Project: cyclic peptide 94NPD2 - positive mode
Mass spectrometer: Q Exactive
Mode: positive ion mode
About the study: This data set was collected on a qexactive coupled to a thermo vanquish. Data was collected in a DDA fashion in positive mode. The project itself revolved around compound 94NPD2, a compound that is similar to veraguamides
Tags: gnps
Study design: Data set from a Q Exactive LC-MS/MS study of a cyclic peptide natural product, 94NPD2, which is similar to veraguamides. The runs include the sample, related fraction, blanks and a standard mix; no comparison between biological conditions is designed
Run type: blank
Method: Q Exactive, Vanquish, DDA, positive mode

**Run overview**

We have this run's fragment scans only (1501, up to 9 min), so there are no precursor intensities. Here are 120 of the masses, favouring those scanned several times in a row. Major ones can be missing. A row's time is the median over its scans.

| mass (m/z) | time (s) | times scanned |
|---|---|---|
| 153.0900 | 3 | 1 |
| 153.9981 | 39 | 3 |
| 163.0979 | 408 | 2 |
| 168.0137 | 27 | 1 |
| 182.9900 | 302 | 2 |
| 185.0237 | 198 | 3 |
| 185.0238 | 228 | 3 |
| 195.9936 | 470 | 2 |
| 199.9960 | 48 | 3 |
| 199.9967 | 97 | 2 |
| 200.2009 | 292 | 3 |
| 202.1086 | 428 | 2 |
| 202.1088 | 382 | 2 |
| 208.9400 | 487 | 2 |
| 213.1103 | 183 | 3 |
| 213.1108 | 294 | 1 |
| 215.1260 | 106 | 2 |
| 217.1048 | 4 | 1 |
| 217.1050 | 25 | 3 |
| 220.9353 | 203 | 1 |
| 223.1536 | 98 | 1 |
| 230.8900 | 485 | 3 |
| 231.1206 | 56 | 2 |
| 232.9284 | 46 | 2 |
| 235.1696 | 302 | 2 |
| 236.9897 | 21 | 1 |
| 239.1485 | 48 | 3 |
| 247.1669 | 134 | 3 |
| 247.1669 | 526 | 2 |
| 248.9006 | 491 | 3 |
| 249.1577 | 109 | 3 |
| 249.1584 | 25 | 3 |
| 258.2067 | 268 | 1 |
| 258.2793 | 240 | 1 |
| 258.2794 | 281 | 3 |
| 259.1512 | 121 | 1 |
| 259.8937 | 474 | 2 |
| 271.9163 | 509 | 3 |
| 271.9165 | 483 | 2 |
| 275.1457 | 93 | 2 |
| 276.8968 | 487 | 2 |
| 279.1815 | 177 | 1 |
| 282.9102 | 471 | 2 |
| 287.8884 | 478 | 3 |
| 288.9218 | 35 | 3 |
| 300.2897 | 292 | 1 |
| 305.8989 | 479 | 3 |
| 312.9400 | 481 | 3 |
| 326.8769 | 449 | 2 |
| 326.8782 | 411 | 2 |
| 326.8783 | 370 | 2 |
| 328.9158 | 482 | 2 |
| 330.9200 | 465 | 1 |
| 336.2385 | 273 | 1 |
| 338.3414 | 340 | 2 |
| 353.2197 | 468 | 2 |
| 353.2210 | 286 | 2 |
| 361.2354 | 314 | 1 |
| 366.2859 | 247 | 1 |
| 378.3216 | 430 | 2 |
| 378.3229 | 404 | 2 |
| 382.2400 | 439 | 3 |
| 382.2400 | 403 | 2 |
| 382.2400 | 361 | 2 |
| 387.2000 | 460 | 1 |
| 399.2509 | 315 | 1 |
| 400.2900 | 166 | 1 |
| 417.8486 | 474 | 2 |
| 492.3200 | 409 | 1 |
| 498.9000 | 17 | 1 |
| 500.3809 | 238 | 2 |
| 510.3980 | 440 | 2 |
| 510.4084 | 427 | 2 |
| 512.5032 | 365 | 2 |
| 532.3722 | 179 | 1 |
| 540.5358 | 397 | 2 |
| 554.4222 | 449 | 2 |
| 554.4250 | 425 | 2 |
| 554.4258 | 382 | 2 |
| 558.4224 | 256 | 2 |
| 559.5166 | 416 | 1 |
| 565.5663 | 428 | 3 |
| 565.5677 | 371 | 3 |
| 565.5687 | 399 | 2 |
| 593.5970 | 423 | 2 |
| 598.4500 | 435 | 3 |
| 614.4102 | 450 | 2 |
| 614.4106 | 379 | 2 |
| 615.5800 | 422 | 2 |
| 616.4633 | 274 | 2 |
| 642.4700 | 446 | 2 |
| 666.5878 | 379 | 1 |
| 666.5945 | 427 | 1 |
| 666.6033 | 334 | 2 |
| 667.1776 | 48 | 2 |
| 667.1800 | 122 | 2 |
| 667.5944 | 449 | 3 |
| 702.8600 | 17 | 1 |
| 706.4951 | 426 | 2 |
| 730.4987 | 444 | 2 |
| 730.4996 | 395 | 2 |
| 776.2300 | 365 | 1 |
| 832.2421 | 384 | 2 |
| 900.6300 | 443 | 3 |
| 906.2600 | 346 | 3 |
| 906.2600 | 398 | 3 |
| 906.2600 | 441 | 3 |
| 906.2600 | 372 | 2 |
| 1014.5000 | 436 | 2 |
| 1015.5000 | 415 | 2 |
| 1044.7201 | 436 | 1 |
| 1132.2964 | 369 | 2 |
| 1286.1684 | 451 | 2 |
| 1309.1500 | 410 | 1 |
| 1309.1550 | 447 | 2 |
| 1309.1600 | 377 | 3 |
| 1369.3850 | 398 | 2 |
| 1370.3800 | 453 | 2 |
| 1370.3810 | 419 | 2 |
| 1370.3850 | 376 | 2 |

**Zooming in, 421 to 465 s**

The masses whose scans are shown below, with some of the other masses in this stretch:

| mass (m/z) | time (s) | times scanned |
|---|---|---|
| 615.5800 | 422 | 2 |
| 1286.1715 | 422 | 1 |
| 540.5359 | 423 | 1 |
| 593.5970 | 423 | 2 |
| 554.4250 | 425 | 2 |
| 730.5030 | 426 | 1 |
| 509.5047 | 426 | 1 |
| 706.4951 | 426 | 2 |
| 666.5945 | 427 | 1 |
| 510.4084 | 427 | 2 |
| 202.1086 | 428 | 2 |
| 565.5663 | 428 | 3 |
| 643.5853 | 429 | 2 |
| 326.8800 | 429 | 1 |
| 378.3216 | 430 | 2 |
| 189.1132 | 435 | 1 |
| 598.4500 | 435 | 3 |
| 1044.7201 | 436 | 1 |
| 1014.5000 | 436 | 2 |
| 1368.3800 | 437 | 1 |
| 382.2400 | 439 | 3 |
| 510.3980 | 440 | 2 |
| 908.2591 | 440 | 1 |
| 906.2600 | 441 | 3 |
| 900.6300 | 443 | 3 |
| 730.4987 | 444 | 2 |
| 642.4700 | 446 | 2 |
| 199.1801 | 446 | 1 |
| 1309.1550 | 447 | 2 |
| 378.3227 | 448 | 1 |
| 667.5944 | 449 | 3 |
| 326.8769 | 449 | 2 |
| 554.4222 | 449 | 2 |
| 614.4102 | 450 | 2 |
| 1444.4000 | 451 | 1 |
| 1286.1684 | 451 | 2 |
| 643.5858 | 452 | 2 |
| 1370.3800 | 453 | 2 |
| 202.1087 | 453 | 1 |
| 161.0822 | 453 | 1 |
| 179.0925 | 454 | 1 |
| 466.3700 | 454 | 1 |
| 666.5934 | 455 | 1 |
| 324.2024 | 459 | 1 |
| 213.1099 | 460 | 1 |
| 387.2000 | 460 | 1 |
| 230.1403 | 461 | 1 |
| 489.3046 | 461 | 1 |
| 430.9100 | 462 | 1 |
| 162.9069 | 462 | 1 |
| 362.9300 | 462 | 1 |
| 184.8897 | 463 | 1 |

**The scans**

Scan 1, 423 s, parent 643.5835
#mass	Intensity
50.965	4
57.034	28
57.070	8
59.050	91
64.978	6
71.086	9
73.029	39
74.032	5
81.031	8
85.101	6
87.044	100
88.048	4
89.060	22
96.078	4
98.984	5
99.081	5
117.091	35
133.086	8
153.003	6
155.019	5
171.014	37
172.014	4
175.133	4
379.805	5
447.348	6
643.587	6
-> By mass alone: 89.060 C4H9O2+, 87.044 C4H7O2+, 85.101 C6H13+, 73.029 C3H5O2+, 71.086 C5H11+, 59.050 C3H7O+, 57.070 C4H9+, 57.034 C3H5O+. Often a marker: 89.060 (polyethylene glycol unit); isomers are possible.

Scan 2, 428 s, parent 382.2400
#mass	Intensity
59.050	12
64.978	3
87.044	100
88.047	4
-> Candidate ion formulas, none certain: C24H32NO3+, score 0.66. If right, neutral C24H31NO3, [M+H]+. Assuming C24H32NO3+: assigned ions: 87.044 C4H7O2+, 59.050 C3H7O+.

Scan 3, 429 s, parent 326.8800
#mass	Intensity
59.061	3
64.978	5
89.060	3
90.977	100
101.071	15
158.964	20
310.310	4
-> Reads as inorganic or metal-containing ion. (p = 0.80)

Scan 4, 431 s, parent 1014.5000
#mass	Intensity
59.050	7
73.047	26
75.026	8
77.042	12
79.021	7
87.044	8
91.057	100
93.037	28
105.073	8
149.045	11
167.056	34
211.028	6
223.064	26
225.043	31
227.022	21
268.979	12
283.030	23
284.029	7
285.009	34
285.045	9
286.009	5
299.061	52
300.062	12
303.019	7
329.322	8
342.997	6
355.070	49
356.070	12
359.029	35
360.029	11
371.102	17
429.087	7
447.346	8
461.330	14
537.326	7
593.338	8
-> Reads as siloxane background ion. (p = 0.95)

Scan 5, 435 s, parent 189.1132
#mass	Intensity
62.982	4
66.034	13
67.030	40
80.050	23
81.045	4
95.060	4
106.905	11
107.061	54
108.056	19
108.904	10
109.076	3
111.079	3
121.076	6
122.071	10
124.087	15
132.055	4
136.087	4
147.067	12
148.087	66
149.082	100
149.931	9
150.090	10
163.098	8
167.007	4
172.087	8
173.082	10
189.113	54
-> Ion formula probably C10H13N4+. (p = 0.69).
Peaks:
- m/z 66.034 C4H4N+
- m/z 67.030 C3H3N2+
- m/z 80.050 C5H6N+
- m/z 81.045 C4H5N2+
- m/z 107.061 C6H7N2+ (loss of C4H6N2)
- m/z 108.056 C5H6N3+ (loss of C5H7N)
- m/z 121.076 C7H9N2+ (loss of C3H4N2)
- m/z 122.071 C6H8N3+ (loss of C4H5N)
- m/z 124.087 C6H10N3+ (loss of C4H3N)
- m/z 147.067 C7H7N4+ (loss of C3H6)
- m/z 148.087 C8H10N3+ (loss of C2H3N)
- m/z 149.082 C7H9N4+ (loss of C3H4)
- m/z 163.098 C8H11N4+ (loss of C2H2)
- m/z 172.087 C10H10N3+ (loss of NH3)
- m/z 173.082 C9H9N4+ (loss of CH4)
- m/z 189.113 C10H13N4+ precursor

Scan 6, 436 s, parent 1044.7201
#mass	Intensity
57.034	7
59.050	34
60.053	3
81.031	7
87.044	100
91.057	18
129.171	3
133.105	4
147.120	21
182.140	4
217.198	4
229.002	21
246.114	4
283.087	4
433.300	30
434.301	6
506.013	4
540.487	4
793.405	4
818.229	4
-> By mass alone: 87.044 C4H7O2+, 59.050 C3H7O+, 57.034 C3H5O+.

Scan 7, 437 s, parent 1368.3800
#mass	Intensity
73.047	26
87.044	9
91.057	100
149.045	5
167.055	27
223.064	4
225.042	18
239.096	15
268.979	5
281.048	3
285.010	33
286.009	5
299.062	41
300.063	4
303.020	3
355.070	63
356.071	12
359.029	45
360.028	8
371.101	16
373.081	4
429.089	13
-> Reads as siloxane background ion. (p = 0.95)

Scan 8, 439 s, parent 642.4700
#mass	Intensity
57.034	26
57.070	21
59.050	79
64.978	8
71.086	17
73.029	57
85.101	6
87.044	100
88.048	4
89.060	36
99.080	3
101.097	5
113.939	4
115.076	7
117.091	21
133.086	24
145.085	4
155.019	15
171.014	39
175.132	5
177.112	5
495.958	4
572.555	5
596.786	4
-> By mass alone: 89.060 C4H9O2+, 87.044 C4H7O2+, 85.101 C6H13+, 73.029 C3H5O2+, 71.086 C5H11+, 59.050 C3H7O+, 57.070 C4H9+, 57.034 C3H5O+. Often a marker: 89.060 (polyethylene glycol unit); isomers are possible.

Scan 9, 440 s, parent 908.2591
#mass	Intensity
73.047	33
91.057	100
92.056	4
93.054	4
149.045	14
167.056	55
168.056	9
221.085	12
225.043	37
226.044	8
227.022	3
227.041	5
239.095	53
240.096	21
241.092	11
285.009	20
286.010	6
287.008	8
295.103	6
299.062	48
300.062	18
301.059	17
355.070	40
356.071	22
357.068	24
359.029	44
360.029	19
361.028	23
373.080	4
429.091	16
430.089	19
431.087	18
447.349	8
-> Reads as siloxane background ion. (p = 0.95)

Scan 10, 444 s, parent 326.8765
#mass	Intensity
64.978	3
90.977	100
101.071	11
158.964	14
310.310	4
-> Reads as salt cluster ion (C2H6O6Cl2Na4K+). (p = 0.97)

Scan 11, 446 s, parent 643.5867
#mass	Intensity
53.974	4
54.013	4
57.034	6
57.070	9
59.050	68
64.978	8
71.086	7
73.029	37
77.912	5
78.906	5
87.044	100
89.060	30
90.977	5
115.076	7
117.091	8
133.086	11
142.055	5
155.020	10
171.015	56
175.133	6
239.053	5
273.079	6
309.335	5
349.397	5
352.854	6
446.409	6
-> By mass alone: 89.060 C4H9O2+, 87.044 C4H7O2+, 73.029 C3H5O2+, 71.086 C5H11+, 59.050 C3H7O+, 57.070 C4H9+, 57.034 C3H5O+. Often a marker: 89.060 (polyethylene glycol unit); isomers are possible.

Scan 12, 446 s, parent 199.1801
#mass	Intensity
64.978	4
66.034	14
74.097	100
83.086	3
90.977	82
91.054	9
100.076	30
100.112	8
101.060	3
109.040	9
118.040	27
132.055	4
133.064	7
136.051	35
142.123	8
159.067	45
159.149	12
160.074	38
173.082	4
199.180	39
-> Likely formula C11H22N2O ([M+H]+, ion C11H23N2O+). Much of the strong signal is not assigned to this ion.

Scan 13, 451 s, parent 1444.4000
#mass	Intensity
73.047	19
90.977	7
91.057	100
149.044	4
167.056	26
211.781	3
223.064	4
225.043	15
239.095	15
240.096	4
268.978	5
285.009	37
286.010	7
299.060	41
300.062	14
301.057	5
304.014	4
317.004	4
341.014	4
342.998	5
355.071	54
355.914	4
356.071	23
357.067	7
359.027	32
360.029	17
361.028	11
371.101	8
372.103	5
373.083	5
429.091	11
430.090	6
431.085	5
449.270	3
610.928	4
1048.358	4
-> Reads as siloxane background ion. (p = 0.95)

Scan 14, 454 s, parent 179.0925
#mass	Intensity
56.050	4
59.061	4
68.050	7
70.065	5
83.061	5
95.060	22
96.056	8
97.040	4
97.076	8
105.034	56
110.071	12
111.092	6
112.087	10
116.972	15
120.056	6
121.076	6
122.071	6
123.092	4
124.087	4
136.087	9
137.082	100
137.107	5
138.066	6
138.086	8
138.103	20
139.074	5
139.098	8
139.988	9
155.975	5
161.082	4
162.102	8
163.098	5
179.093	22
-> Likely formula C8H10N4O ([M+H]+, ion C8H11N4O+). (p = 0.81).
Peaks:
- m/z 68.050 C4H6N+
- m/z 70.065 C4H8N+
- m/z 83.061 C4H7N2+ (loss of C4H4N2O)
- m/z 95.060 C5H7N2+ (loss of C3H4N2O)
- m/z 96.056 C4H6N3+ (loss of C4H5NO)
- m/z 97.040 C4H5N2O+ (loss of C4H6N2)
- m/z 97.076 C5H9N2+ (loss of C3H2N2O)
- m/z 110.071 C5H8N3+ (loss of C3H3NO)
- m/z 111.092 C6H11N2+ (loss of C2N2O)
- m/z 112.087 C5H10N3+ (loss of C3HNO)
- m/z 120.056 C6H6N3+ (loss of C2H5NO)
- m/z 121.076 C7H9N2+ (loss of CH2N2O)
- m/z 122.071 C6H8N3+ (loss of C2H3NO)
- m/z 136.087 C7H10N3+ (loss of HNCO)
- m/z 137.082 C6H9N4+ (loss of C2H2O)
- m/z 138.066 C6H8N3O+ (loss of C2H3N)
- m/z 179.093 C8H11N4O+ precursor

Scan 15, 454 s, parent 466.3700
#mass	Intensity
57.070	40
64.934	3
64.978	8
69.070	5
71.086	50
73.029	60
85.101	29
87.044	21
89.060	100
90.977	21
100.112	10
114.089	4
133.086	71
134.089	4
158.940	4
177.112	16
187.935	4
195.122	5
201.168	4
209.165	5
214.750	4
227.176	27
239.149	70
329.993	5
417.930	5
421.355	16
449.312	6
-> Likely formula C24H48O7 ([M+NH4]+, ion C24H52NO7+). (p = 0.88).
Peaks:
- m/z 57.070 C4H9+
- m/z 69.070 C5H9+
- m/z 71.086 C5H11+
- m/z 73.029 C3H5O2+
- m/z 85.101 C6H13+
- m/z 87.044 C4H7O2+
- m/z 195.122 C8H19O5+
- m/z 239.149 C10H23O6+
- m/z 421.355 C23H49O6+ (loss of CH3NO)
Possible structures for C24H48O7 [M+NH4]+ (probability):
- CCCCCCCCCCCCCC(=O)OCCOCCOCCOCCOCCO (0.07)
- CCCCCCCCCCCCCOCCOCCOCCOCCOCCOC=O (in silico) (0.07)
- CCCCCCCCCCCCOCCOCCOCCOCCOCCOC(C)=O (0.04)
- other (0.82)

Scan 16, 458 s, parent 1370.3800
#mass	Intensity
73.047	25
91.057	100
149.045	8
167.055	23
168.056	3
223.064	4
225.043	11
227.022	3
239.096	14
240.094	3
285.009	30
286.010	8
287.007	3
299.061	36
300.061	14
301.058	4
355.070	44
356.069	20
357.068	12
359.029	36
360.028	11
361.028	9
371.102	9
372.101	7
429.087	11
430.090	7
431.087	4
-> Reads as siloxane background ion. (p = 0.95)

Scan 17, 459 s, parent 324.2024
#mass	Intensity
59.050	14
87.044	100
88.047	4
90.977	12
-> Likely formula C14H26O7 ([M+NH4]+, ion C14H30NO7+). (p = 0.74).
Peaks:
- m/z 59.050 C3H7O+
- m/z 87.044 C4H7O2+

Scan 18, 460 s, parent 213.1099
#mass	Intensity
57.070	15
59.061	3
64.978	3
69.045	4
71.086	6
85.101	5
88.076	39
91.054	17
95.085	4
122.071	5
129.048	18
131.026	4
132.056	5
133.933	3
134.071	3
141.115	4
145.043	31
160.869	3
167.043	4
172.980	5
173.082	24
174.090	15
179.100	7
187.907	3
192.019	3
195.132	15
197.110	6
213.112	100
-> By mass alone: 88.076 C4H10NO+, 85.101 C6H13+, 71.086 C5H11+, 69.045 C3H5N2+, 59.061 C2H7N2+, 57.070 C4H9+.

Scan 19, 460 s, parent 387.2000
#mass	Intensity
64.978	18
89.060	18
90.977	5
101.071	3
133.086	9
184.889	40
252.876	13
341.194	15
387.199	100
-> Mass differences fit CH2O2 to 341.194. By mass alone: 101.071 C4H9N2O+, 89.060 C4H9O2+. Often a marker: 89.060 (polyethylene glycol unit); isomers are possible.

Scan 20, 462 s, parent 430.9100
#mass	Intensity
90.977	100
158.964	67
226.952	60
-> Reads as salt cluster ion. (p = 0.80)

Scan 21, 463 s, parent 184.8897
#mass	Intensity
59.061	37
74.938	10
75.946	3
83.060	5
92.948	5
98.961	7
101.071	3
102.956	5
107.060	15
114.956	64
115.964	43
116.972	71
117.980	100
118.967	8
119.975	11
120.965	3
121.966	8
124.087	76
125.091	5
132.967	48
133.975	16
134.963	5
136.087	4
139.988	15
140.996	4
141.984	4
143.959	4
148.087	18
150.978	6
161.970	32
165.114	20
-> Reads as inorganic or metal-containing ion. (p = 0.80)

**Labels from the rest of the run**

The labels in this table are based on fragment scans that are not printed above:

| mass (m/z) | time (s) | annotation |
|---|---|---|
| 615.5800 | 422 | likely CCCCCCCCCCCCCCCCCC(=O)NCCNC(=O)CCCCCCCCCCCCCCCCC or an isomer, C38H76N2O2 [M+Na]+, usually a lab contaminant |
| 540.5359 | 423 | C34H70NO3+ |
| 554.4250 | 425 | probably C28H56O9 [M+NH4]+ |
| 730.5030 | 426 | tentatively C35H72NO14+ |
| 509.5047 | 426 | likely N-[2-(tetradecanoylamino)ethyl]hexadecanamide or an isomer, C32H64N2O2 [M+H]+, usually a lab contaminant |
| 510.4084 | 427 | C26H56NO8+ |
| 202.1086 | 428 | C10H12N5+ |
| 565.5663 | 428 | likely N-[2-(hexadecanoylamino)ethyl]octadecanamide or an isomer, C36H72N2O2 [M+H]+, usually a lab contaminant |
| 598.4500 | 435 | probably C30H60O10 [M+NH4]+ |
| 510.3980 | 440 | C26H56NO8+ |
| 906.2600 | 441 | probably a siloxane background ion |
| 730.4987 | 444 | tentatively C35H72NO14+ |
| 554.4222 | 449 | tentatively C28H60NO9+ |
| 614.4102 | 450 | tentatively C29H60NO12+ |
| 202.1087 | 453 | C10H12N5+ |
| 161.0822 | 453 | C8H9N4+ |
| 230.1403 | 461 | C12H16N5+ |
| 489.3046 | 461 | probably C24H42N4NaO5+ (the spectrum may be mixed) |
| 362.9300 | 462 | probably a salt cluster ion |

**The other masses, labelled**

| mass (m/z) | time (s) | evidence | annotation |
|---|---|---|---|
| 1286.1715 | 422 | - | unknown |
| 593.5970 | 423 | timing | probably [M+H]+ of the molecule that gives 615.5800 (C38H76N2O2), usually a lab contaminant |
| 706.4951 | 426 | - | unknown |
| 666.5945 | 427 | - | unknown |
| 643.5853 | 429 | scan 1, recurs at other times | unknown (perhaps background, or a peak's tail) |
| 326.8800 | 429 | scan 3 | probably an inorganic or metal-containing ion |
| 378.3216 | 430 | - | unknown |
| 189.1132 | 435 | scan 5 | tentatively C10H13N4+ |
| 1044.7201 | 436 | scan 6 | unknown |
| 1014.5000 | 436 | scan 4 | probably a siloxane background ion |
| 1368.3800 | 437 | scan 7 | probably a siloxane background ion |
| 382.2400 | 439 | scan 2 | unknown |
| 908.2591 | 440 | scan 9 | probably a siloxane background ion |
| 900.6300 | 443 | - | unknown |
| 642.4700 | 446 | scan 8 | unknown |
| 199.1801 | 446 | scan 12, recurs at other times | probably C11H22N2O [M+H]+ (the spectrum may be mixed) (perhaps background, or a peak's tail) |
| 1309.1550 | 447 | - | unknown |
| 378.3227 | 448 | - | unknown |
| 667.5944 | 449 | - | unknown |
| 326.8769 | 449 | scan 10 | probably a salt cluster ion |
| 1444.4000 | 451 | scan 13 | probably a siloxane background ion |
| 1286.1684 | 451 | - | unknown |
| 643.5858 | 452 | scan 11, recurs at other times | unknown (perhaps background, or a peak's tail) |
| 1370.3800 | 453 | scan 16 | probably a siloxane background ion |
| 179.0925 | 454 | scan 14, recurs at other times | probably C8H10N4O [M+H]+ (perhaps background, or a peak's tail) |
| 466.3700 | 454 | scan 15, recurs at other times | probably C24H48O7 [M+NH4]+ (perhaps background, or a peak's tail) |
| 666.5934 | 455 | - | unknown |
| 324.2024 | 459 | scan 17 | probably C14H26O7 [M+NH4]+ |
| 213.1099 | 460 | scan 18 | unknown |
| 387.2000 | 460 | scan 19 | unknown |
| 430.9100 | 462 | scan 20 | probably a salt cluster ion |
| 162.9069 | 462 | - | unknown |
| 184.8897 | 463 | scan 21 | probably an inorganic or metal-containing ion |

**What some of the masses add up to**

- At 422 s, 2 masses probably come from one molecule, likely CCCCCCCCCCCCCCCCCC(=O)NCCNC(=O)CCCCCCCCCCCCCCCCC or an isomer (C38H76N2O2), usually a lab contaminant: 615.5800 [M+Na]+ and 593.5970 [M+H]+.